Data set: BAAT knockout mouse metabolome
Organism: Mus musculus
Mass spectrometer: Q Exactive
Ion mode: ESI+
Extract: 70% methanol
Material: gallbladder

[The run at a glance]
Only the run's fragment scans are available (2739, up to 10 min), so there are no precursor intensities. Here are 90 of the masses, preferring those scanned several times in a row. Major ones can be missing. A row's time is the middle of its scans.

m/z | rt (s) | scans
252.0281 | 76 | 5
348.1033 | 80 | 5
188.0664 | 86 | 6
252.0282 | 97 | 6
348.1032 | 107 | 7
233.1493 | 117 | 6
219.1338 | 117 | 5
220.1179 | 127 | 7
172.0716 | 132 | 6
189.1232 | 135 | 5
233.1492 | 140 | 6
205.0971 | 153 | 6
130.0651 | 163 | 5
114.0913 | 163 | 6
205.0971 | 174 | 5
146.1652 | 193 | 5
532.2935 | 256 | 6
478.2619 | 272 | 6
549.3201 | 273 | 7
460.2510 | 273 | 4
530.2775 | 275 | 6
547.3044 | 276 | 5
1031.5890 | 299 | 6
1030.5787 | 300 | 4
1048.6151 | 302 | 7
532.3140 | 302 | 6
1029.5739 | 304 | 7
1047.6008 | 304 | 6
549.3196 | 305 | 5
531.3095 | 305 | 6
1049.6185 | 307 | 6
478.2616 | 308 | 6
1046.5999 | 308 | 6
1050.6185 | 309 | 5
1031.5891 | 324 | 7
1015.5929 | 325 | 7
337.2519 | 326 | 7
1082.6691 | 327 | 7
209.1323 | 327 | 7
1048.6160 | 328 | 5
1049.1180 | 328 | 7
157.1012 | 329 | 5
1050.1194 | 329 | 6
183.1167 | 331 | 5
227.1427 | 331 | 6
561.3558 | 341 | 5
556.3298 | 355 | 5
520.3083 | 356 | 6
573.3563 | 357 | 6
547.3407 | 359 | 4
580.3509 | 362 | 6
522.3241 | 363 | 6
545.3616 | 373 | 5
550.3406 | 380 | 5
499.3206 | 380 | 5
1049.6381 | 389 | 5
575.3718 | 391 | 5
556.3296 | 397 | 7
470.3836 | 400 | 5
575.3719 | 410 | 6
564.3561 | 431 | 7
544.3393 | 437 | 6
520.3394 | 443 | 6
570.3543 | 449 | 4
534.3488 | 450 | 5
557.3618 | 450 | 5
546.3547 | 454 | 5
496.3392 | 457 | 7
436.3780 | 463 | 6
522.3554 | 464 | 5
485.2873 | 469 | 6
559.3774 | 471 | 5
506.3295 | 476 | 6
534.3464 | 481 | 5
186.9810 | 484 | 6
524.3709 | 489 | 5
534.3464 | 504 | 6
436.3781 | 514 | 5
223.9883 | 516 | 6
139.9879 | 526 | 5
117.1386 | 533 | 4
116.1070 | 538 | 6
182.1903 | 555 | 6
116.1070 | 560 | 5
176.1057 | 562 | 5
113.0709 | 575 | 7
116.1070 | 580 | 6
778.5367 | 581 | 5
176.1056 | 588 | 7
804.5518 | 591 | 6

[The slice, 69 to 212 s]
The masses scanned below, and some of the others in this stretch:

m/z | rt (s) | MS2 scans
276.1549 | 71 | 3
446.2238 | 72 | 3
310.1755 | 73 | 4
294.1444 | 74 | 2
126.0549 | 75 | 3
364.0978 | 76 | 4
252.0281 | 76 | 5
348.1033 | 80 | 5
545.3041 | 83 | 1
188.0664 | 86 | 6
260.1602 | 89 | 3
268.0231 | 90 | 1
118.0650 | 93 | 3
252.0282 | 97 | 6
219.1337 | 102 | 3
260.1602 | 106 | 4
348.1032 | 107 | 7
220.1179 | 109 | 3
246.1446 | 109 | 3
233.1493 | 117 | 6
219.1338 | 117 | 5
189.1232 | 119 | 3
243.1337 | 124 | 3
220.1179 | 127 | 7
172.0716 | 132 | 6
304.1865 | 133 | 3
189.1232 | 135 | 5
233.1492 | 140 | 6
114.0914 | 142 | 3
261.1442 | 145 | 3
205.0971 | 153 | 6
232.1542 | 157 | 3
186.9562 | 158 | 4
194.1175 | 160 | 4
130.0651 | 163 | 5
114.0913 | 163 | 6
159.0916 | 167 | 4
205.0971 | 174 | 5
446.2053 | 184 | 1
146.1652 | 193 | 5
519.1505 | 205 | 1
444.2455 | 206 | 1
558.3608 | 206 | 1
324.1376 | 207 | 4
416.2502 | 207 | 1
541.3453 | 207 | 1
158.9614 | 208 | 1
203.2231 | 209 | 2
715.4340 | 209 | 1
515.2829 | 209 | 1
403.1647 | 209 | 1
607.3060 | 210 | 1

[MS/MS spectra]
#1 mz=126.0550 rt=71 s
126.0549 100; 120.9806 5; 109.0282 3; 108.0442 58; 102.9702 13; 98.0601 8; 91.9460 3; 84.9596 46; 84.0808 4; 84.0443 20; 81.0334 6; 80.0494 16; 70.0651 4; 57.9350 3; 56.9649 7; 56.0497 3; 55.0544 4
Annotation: The ion is C6H8NO2+. Confidence 1.00. Likely class: Phenols. May be an in-source fragment.
Assigned peaks:
- 126.0549: C6H8NO2+ (precursor)
- 109.0282: C6H5O2+ (loss of NH3)
- 108.0442: C6H6NO+ (loss of H2O)
- 98.0601: C5H8NO+ (loss of CO)
- 84.0443: C4H6NO+ (loss of C2H2O)
- 81.0334: C5H5O+ (loss of CH3NO)
- 80.0494: C5H6N+ (loss of CH2O2)
- 70.0651: C4H8N+ (loss of C2O2)
- 56.0497: C3H6N+ (loss of C3H2O2)
- 55.0544: C4H7+ (loss of C2HNO2)

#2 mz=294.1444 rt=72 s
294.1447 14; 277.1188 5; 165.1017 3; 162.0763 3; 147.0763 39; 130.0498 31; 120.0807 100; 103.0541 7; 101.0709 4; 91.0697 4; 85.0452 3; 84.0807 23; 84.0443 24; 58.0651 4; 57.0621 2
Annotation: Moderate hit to Phe-Gln, NC(=O)CCC(NC(=O)C(N)Cc1ccccc1)C(=O)O; C14H19N3O4 as [M+H]+. The formula is firmer than the structure.
Assigned peaks:
- 294.1447: C14H20N3O4+ (precursor)
- 277.1188: C14H17N2O4+ (loss of NH3)
- 165.1017: C9H13N2O+ (loss of C5H7NO3)
- 147.0763: C5H11N2O3+ (loss of C9H9NO)
- 130.0498: C5H8NO3+ (loss of C9H12N2O)
- 120.0807: C8H10N+ (loss of C6H10N2O4)
- 101.0709: C4H9N2O+ (loss of C10H11NO3)
- 84.0807: C5H10N+
- 84.0443: C4H6NO+

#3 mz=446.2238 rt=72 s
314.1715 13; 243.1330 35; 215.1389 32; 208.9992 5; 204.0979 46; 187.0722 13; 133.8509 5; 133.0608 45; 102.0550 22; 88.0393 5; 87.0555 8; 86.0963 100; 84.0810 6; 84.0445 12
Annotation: C18H32N5O8+; most likely C18H31N5O8 as [M+H]+. No structure assigned. Confidence 1.00.
Assigned peaks:
- 314.1715: C14H24N3O5+ (loss of C4H8N2O3)
- 243.1330: C11H19N2O4+
- 215.1389: C10H19N2O3+
- 204.0979: C7H14N3O4+
- 133.0608: C4H9N2O3+
- 102.0550: C4H8NO2+
- 88.0393: C3H6NO2+
- 87.0555: C3H7N2O+
- 86.0963: C5H12N+
- 84.0810: C5H10N+
- 84.0445: C4H6NO+

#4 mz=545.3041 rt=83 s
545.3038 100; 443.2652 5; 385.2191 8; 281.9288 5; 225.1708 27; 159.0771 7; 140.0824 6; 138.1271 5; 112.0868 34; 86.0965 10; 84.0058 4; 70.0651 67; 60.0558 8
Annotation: Ion formula probably C24H46N2NaO10+. Another ion of the same compound would help confirm this. Confidence 0.75.
Assigned peaks:
- 545.3038: C24H46N2NaO10+ (precursor)
- 443.2652: C23H39O8+
- 138.1271: C9H16N+
- 86.0965: C5H12N+
- 84.0058: CH3NNaO2+
- 70.0651: C4H8N+

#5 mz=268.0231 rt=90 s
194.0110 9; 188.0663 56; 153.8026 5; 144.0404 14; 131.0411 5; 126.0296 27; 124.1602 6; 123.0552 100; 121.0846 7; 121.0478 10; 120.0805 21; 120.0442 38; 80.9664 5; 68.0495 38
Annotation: C6H10N3O7S+; most likely C6H9N3O7S as [M+H]+. No structure assigned. Confidence 0.88. Likely class: Azoles.
Chance of each structure for C6H9N3O7S [M+H]+:
- O=[N+]([O-])c1cnc(CO)n1CCOS(=O)(=O)O, p=43%
- O=[N+]([O-])c1cnc(COS(=O)(=O)O)n1CCO (in silico), p=9%
- none of these, p=48%
Assigned peaks:
- 194.0110: C5H8NO5S+ (loss of CH2N2O2)
- 188.0663: C6H10N3O4+ (loss of SO3)
- 144.0404: C4H6N3O3+ (loss of C2H4O4S)
- 126.0296: C4H4N3O2+ (loss of C2H6O5S)
- 123.0552: C6H7N2O+ (loss of H3NO6S)
- 68.0495: C4H6N+ (loss of C2H4N2O7S)

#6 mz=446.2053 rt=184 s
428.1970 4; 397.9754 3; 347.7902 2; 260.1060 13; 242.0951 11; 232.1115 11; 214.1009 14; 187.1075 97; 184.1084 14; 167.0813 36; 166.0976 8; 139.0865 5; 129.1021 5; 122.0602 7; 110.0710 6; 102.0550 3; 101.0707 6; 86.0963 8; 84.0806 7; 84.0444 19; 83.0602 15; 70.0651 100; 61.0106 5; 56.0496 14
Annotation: Formula candidates: C18H32N5O6S+ 0.11. Small ions: 167.0813 C8H11N2O2+, 166.0976 C8H12N3O+, 122.0602 C7H8NO+, 110.0710 C5H8N3+, 101.0707 C4H9N2O+, 86.0963 C5H12N+, 84.0806 C5H10N+, 84.0444 C4H6NO+, 83.0602 C4H7N2+, 70.0651 C4H8N+, 56.0496 C3H6N+. Possible markers: 84.0444 (glutamate or glutamine fragment), 70.0651 (proline immonium).

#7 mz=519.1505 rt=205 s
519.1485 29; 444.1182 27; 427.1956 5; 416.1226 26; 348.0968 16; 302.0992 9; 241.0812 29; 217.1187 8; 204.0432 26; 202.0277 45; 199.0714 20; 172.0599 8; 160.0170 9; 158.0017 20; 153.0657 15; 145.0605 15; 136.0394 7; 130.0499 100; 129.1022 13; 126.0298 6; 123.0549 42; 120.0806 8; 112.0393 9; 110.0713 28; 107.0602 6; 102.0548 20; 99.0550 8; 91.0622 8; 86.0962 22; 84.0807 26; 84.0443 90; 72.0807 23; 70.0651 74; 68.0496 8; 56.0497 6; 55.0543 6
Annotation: Formula candidates: C26H23N4O8+ 0.14. Losses from the precursor: C2H5NO2 to 444.1182. Small ions: 153.0657 C7H9N2O2+, 145.0605 C5H9N2O3+, 130.0499 C5H8NO3+, 129.1022 C6H13N2O+, 123.0549 C6H7N2O+, 120.0806 C8H10N+, 112.0393 C5H6NO2+, 110.0713 C5H8N3+, 107.0602 C6H7N2+, 102.0548 C4H8NO2+, 99.0550 C4H7N2O+, 86.0962 C5H12N+, 84.0807 C5H10N+, 84.0443 C4H6NO+, 72.0807 C4H10N+, 70.0651 C4H8N+, 68.0496 C4H6N+, 56.0497 C3H6N+, 55.0543 C4H7+. Possible markers: 110.0713 (histidine immonium), 86.0962 (leucine or isoleucine immonium), 84.0807 (lysine or pipecolate immonium).

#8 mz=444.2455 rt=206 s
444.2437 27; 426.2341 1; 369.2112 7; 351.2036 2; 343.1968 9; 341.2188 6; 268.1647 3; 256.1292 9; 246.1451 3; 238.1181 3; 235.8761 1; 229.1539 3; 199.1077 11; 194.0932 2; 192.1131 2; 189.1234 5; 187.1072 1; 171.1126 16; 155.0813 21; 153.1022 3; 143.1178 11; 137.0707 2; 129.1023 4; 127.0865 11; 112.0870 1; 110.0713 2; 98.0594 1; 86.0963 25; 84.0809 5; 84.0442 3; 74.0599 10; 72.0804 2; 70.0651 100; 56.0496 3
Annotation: C19H34N5O7+; most likely C19H33N5O7 as [M+H]+. No structure assigned. Confidence 0.78.
Assigned peaks:
- 444.2437: C19H34N5O7+ (precursor)
- 343.1968: C15H27N4O5+ (loss of C4H7NO2)
- 341.2188: C16H29N4O4+ (loss of C3H5NO3)
- 256.1292: C11H18N3O4+ (loss of C8H16N2O3)
- 199.1077: C9H15N2O3+
- 189.1234: C8H17N2O3+
- 171.1126: C8H15N2O2+
- 155.0813: C7H11N2O2+
- 143.1178: C7H15N2O+
- 129.1023: C6H13N2O+
- 127.0865: C6H11N2O+
- 86.0963: C5H12N+
- 84.0809: C5H10N+
- 74.0599: C3H8NO+
- 70.0651: C4H8N+

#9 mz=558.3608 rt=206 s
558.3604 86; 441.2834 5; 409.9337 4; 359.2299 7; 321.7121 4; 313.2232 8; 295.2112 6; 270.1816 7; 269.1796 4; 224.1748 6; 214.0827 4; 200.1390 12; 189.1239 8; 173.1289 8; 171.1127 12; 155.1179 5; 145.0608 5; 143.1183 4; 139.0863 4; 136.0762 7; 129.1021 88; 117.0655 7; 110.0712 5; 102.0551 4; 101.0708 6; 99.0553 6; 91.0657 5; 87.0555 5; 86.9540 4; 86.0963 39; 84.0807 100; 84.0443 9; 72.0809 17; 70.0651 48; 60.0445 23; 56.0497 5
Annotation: Ion formula probably C25H48N7O7+. Confidence 0.54.
Assigned peaks:
- 558.3604: C25H48N7O7+ (precursor)
- 313.2232: C15H29N4O3+
- 295.2112: C14H31O6+
- 270.1816: C13H24N3O3+
- 224.1748: C12H22N3O+
- 200.1390: C9H18N3O2+
- 189.1239: C8H17N2O3+
- 173.1289: C8H17N2O2+
- 171.1127: C8H15N2O2+
- 155.1179: C8H15N2O+
- 145.0608: C5H9N2O3+
- 143.1183: C7H15N2O+
- 139.0863: C7H11N2O+
- 136.0762: C8H10NO+
- 129.1021: C6H13N2O+
- 117.0655: C4H9N2O2+
- 110.0712: C5H8N3+
- 101.0708: C4H9N2O+
- 99.0553: C4H7N2O+
- 87.0555: C3H7N2O+
- 86.0963: C5H12N+
- 84.0807: C5H10N+
- 84.0443: C4H6NO+
- 72.0809: C4H10N+
- 70.0651: C4H8N+
- 60.0445: C2H6NO+
- 56.0497: C3H6N+

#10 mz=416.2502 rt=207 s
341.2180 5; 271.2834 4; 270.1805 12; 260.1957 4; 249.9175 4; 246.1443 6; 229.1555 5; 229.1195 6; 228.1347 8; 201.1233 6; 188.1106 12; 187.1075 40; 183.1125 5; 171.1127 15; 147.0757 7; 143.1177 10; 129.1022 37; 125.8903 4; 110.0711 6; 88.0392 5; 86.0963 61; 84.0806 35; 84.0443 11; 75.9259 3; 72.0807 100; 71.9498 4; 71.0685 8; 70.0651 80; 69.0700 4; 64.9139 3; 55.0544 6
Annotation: C18H34N5O6+; most likely C18H33N5O6 as [M+H]+. No structure assigned. Confidence 0.88.
Assigned peaks:
- 341.2180: C16H29N4O4+ (loss of C2H5NO2)
- 270.1805: C13H24N3O3+ (loss of C5H10N2O3)
- 260.1957: C12H26N3O3+ (loss of C6H8N2O3)
- 246.1443: C10H20N3O4+ (loss of C8H14N2O2)
- 228.1347: C10H18N3O3+ (loss of C8H16N2O3)
- 201.1233: C9H17N2O3+
- 187.1075: C8H15N2O3+
- 183.1125: C9H15N2O2+
- 171.1127: C8H15N2O2+
- 147.0757: C5H11N2O3+
- 143.1177: C7H15N2O+
- 129.1022: C6H13N2O+
- 110.0711: C5H8N3+
- 88.0392: C3H6NO2+
- 86.0963: C5H12N+
- 84.0806: C5H10N+
- 84.0443: C4H6NO+
- 72.0807: C4H10N+
- 70.0651: C4H8N+
- 55.0544: C4H7+

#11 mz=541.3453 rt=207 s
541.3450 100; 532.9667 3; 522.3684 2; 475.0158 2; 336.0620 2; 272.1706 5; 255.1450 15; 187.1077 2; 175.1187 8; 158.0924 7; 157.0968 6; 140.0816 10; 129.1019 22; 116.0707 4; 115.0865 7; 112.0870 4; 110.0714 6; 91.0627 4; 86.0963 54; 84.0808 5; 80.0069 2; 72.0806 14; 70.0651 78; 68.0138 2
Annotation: Ion formula probably C24H45N8O6+. Another ion of the same compound would help confirm this. Confidence 0.63.
Assigned peaks:
- 541.3450: C24H45N8O6+ (precursor)
- 272.1706: C11H22N5O3+
- 255.1450: C11H19N4O3+
- 175.1187: C6H15N4O2+
- 158.0924: C6H12N3O2+
- 157.0968: C7H13N2O2+
- 140.0816: C6H10N3O+
- 129.1019: C6H13N2O+
- 116.0707: C5H10NO2+
- 115.0865: C5H11N2O+
- 112.0870: C5H10N3+
- 110.0714: C5H8N3+
- 86.0963: C5H12N+
- 84.0808: C5H10N+
- 72.0806: C4H10N+
- 70.0651: C4H8N+

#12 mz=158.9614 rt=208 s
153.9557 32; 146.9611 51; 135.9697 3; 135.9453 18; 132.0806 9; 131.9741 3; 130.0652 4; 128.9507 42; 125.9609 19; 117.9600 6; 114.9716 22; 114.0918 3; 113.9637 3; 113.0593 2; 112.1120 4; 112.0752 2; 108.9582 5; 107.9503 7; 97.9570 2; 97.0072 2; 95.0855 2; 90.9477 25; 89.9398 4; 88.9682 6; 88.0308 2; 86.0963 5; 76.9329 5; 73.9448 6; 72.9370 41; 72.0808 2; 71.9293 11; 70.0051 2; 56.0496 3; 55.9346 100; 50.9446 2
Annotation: Reads as salt cluster ion. Confidence 0.80.

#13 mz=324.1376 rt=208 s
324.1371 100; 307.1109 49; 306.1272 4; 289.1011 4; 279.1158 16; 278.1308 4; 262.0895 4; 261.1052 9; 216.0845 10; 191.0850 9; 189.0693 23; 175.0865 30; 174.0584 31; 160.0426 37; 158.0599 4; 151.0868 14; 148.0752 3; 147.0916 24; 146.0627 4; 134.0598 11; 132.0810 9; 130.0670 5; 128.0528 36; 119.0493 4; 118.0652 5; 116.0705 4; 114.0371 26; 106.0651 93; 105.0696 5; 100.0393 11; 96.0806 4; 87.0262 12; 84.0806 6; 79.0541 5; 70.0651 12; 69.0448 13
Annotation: Likely CC1(C)SC(CNC(=O)C(N)c2ccccc2)NC1C(=O)O (C15H21N3O3S, [M+H]+). Confidence 0.70. Likely class: Carboxylic acids and derivatives.
Chance of each structure for C15H21N3O3S [M+H]+:
- CC1(C)SC(CNC(=O)C(N)c2ccccc2)NC1C(=O)O, p=70%
- none of these, p=30%
Assigned peaks:
- 324.1371: C15H22N3O3S+ (precursor)
- 307.1109: C15H19N2O3S+ (loss of NH3)
- 306.1272: C15H20N3O2S+ (loss of H2O)
- 289.1011: C15H17N2O2S+ (loss of H2O + NH3)
- 279.1158: C14H19N2O2S+ (loss of CH3NO)
- 262.0895: C14H16NO2S+ (loss of CH6N2O)
- 261.1052: C14H17N2OS+ (loss of CH5NO2)
- 216.0845: C13H14NS+ (loss of C2H8N2O3)
- 191.0850: C7H15N2O2S+ from *NCC1NC(C(=O)O)C(C)(C)S1
- 189.0693: C7H13N2O2S+ from *NCC1NC(C(=O)O)C(C)(C)S1
- 175.0865: C10H11N2O+ (loss of C5H11NO2S)
- 174.0584: C7H12NO2S+ from *CC1NC(C(=O)O)C(C)(C)S1
- 160.0426: C6H10NO2S+ from *C1NC(C(=O)O)C(C)(C)S1
- 151.0868: C8H11N2O+ from *NC(=O)C(N)c1ccccc1
- 147.0916: C9H11N2+ (loss of C6H11NO3S)
- 146.0627: C6H12NOS+ (loss of C9H10N2O2)
- 134.0598: C8H8NO+ from *C(=O)C(N)c1ccccc1
- 132.0810: C9H10N+ (loss of C6H12N2O3S)
- 128.0528: C6H10NS+ (loss of C9H12N2O3)
- 119.0493: C8H7O+
- 118.0652: C8H8N+
- 116.0705: C5H10NO2+
- 114.0371: C5H8NS+
- 106.0651: C7H8N+ from *C(N)c1ccccc1
- 105.0696: C8H9+
- 100.0393: C4H6NO2+
- 87.0262: C4H7S+
- 84.0806: C5H10N+
- 79.0541: C6H7+ from *c1ccccc1
- 70.0651: C4H8N+
- 69.0448: C3H5N2+

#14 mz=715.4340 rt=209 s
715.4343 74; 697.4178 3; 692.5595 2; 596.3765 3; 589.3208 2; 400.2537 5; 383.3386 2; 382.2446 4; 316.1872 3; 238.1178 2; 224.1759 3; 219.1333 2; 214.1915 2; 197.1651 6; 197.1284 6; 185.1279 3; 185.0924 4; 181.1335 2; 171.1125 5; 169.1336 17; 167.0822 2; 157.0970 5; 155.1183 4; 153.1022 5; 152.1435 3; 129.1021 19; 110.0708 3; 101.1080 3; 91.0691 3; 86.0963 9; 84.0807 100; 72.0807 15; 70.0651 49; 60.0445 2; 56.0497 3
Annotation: Formula candidates: C32H59N8O10+ 0.08. Small ions: 169.1336 C9H17N2O+, 153.1022 C8H13N2O+, 129.1021 C6H13N2O+, 86.0963 C5H12N+, 84.0807 C5H10N+, 72.0807 C4H10N+, 70.0651 C4H8N+. Possible markers: 84.0807 (lysine or pipecolate immonium), 70.0651 (proline immonium).

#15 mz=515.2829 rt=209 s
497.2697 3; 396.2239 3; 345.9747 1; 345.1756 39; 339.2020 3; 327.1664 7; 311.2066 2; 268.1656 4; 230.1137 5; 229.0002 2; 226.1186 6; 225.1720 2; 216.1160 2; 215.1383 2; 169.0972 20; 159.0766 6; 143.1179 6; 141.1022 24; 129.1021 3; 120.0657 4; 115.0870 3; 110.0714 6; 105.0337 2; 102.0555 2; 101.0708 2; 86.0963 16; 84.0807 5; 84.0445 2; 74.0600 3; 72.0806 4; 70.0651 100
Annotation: Small ions: 169.0972 C8H13N2O2+, 159.0766 C6H11N2O3+, 143.1179 C7H15N2O+, 141.1022 C7H13N2O+, 110.0714 C5H8N3+, 86.0963 C5H12N+, 84.0807 C5H10N+, 70.0651 C4H8N+. Possible markers: 86.0963 (leucine or isoleucine immonium), 70.0651 (proline immonium).

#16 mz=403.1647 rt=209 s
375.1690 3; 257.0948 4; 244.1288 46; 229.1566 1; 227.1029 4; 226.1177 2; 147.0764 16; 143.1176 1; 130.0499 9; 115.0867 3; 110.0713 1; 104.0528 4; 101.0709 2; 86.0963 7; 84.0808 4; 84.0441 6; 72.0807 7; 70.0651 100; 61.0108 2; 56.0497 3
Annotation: Formula candidates: C16H27N4O6S+ 0.10. Small ions: 147.0764 C5H11N2O3+, 130.0499 C5H8NO3+, 86.0963 C5H12N+, 84.0441 C4H6NO+, 72.0807 C4H10N+, 70.0651 C4H8N+. Possible markers: 70.0651 (proline immonium).

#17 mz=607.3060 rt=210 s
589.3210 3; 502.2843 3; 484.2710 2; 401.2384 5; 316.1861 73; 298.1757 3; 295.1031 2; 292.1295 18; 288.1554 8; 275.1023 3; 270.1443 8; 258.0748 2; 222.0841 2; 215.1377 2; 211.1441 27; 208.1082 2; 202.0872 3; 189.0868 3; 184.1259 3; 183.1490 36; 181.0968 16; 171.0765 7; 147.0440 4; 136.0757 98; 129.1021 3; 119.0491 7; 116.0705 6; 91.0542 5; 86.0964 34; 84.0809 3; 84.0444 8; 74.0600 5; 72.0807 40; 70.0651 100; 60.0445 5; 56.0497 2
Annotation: C28H43N6O9+; most likely C28H42N6O9 as [M+H]+. No structure assigned. Confidence 0.87.
Assigned peaks:
- 401.2384: C18H33N4O6+
- 316.1861: C14H26N3O5+
- 292.1295: C14H18N3O4+
- 288.1554: C12H22N3O5+
- 270.1443: C12H20N3O4+
- 211.1441: C11H19N2O2+
- 183.1490: C10H19N2O+
- 181.0968: C9H13N2O2+
- 171.0765: C7H11N2O3+
- 136.0757: C8H10NO+
- 119.0491: C8H7O+
- 116.0705: C5H10NO2+
- 91.0542: C7H7+
- 86.0964: C5H12N+
- 84.0444: C4H6NO+
- 74.0600: C3H8NO+
- 72.0807: C4H10N+
- 70.0651: C4H8N+
- 60.0445: C2H6NO+

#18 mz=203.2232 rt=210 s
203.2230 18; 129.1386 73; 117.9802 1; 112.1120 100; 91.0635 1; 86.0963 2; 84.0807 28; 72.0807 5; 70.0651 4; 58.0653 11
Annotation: The ion is C10H27N4+. Confidence 1.00. Likely class: Organonitrogen compounds.
Assigned peaks:
- 203.2230: C10H27N4+ (precursor)
- 129.1386: C7H17N2+ (loss of C3H10N2)
- 84.0807: C5H10N+
- 72.0807: C4H10N+ (loss of C6H17N3)
- 58.0653: C3H8N+ (loss of C7H19N3)

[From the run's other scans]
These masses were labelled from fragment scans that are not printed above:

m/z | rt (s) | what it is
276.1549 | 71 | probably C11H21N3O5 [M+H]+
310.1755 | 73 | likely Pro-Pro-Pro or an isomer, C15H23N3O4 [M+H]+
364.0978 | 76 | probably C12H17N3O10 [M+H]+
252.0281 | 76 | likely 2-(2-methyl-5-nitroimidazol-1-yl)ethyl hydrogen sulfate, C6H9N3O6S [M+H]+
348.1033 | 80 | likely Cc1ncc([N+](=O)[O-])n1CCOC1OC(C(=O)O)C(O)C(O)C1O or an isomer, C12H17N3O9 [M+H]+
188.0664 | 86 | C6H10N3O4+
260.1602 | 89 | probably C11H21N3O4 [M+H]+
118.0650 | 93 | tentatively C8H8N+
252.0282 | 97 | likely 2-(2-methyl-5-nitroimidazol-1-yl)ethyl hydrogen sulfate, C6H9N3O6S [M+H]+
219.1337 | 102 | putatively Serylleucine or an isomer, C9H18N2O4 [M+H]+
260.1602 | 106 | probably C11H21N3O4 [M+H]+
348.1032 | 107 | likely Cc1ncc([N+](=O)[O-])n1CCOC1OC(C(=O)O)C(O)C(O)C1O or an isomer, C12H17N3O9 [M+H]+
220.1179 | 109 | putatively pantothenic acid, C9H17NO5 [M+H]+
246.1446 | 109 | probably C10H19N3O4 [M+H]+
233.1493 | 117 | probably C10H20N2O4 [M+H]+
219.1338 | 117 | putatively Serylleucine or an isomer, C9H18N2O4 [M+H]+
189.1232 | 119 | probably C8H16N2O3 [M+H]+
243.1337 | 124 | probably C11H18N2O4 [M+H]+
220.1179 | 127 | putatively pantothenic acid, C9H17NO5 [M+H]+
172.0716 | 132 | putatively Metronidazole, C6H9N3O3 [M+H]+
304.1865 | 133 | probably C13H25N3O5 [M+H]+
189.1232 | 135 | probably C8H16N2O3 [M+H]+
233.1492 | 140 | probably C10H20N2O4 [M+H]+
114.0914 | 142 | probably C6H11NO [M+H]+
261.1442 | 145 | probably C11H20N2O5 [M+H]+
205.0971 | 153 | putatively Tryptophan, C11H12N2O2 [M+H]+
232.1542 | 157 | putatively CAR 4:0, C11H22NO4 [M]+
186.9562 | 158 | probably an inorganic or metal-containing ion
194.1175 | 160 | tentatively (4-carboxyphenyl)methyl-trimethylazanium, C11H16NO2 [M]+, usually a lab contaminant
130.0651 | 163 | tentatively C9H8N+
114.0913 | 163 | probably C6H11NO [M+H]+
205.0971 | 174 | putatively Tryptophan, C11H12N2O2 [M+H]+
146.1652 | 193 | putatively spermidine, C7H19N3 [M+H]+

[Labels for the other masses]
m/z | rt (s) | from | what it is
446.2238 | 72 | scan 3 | probably C18H31N5O8 [M+H]+
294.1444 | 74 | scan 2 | tentatively Phe-Gln or an isomer, C14H19N3O4 [M+H]+
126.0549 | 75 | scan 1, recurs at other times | C6H8NO2+ (perhaps background, or a peak's tail)
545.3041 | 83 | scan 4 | tentatively C24H46N2NaO10+
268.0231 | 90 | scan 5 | probably C6H9N3O7S [M+H]+
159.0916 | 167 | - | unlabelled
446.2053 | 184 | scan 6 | unlabelled
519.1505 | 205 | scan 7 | unlabelled
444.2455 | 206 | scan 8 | probably C19H33N5O7 [M+H]+
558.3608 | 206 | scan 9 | tentatively C25H48N7O7+
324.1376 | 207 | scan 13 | likely CC1(C)SC(CNC(=O)C(N)c2ccccc2)NC1C(=O)O, C15H21N3O3S [M+H]+
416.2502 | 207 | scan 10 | probably C18H33N5O6 [M+H]+
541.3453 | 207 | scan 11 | tentatively C24H45N8O6+
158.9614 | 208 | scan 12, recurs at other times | probably a salt cluster ion (perhaps background, or a peak's tail)
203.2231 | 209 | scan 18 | C10H27N4+
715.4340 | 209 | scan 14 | unlabelled
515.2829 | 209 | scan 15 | unlabelled
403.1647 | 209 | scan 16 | unlabelled
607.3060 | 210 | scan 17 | probably C28H42N6O9 [M+H]+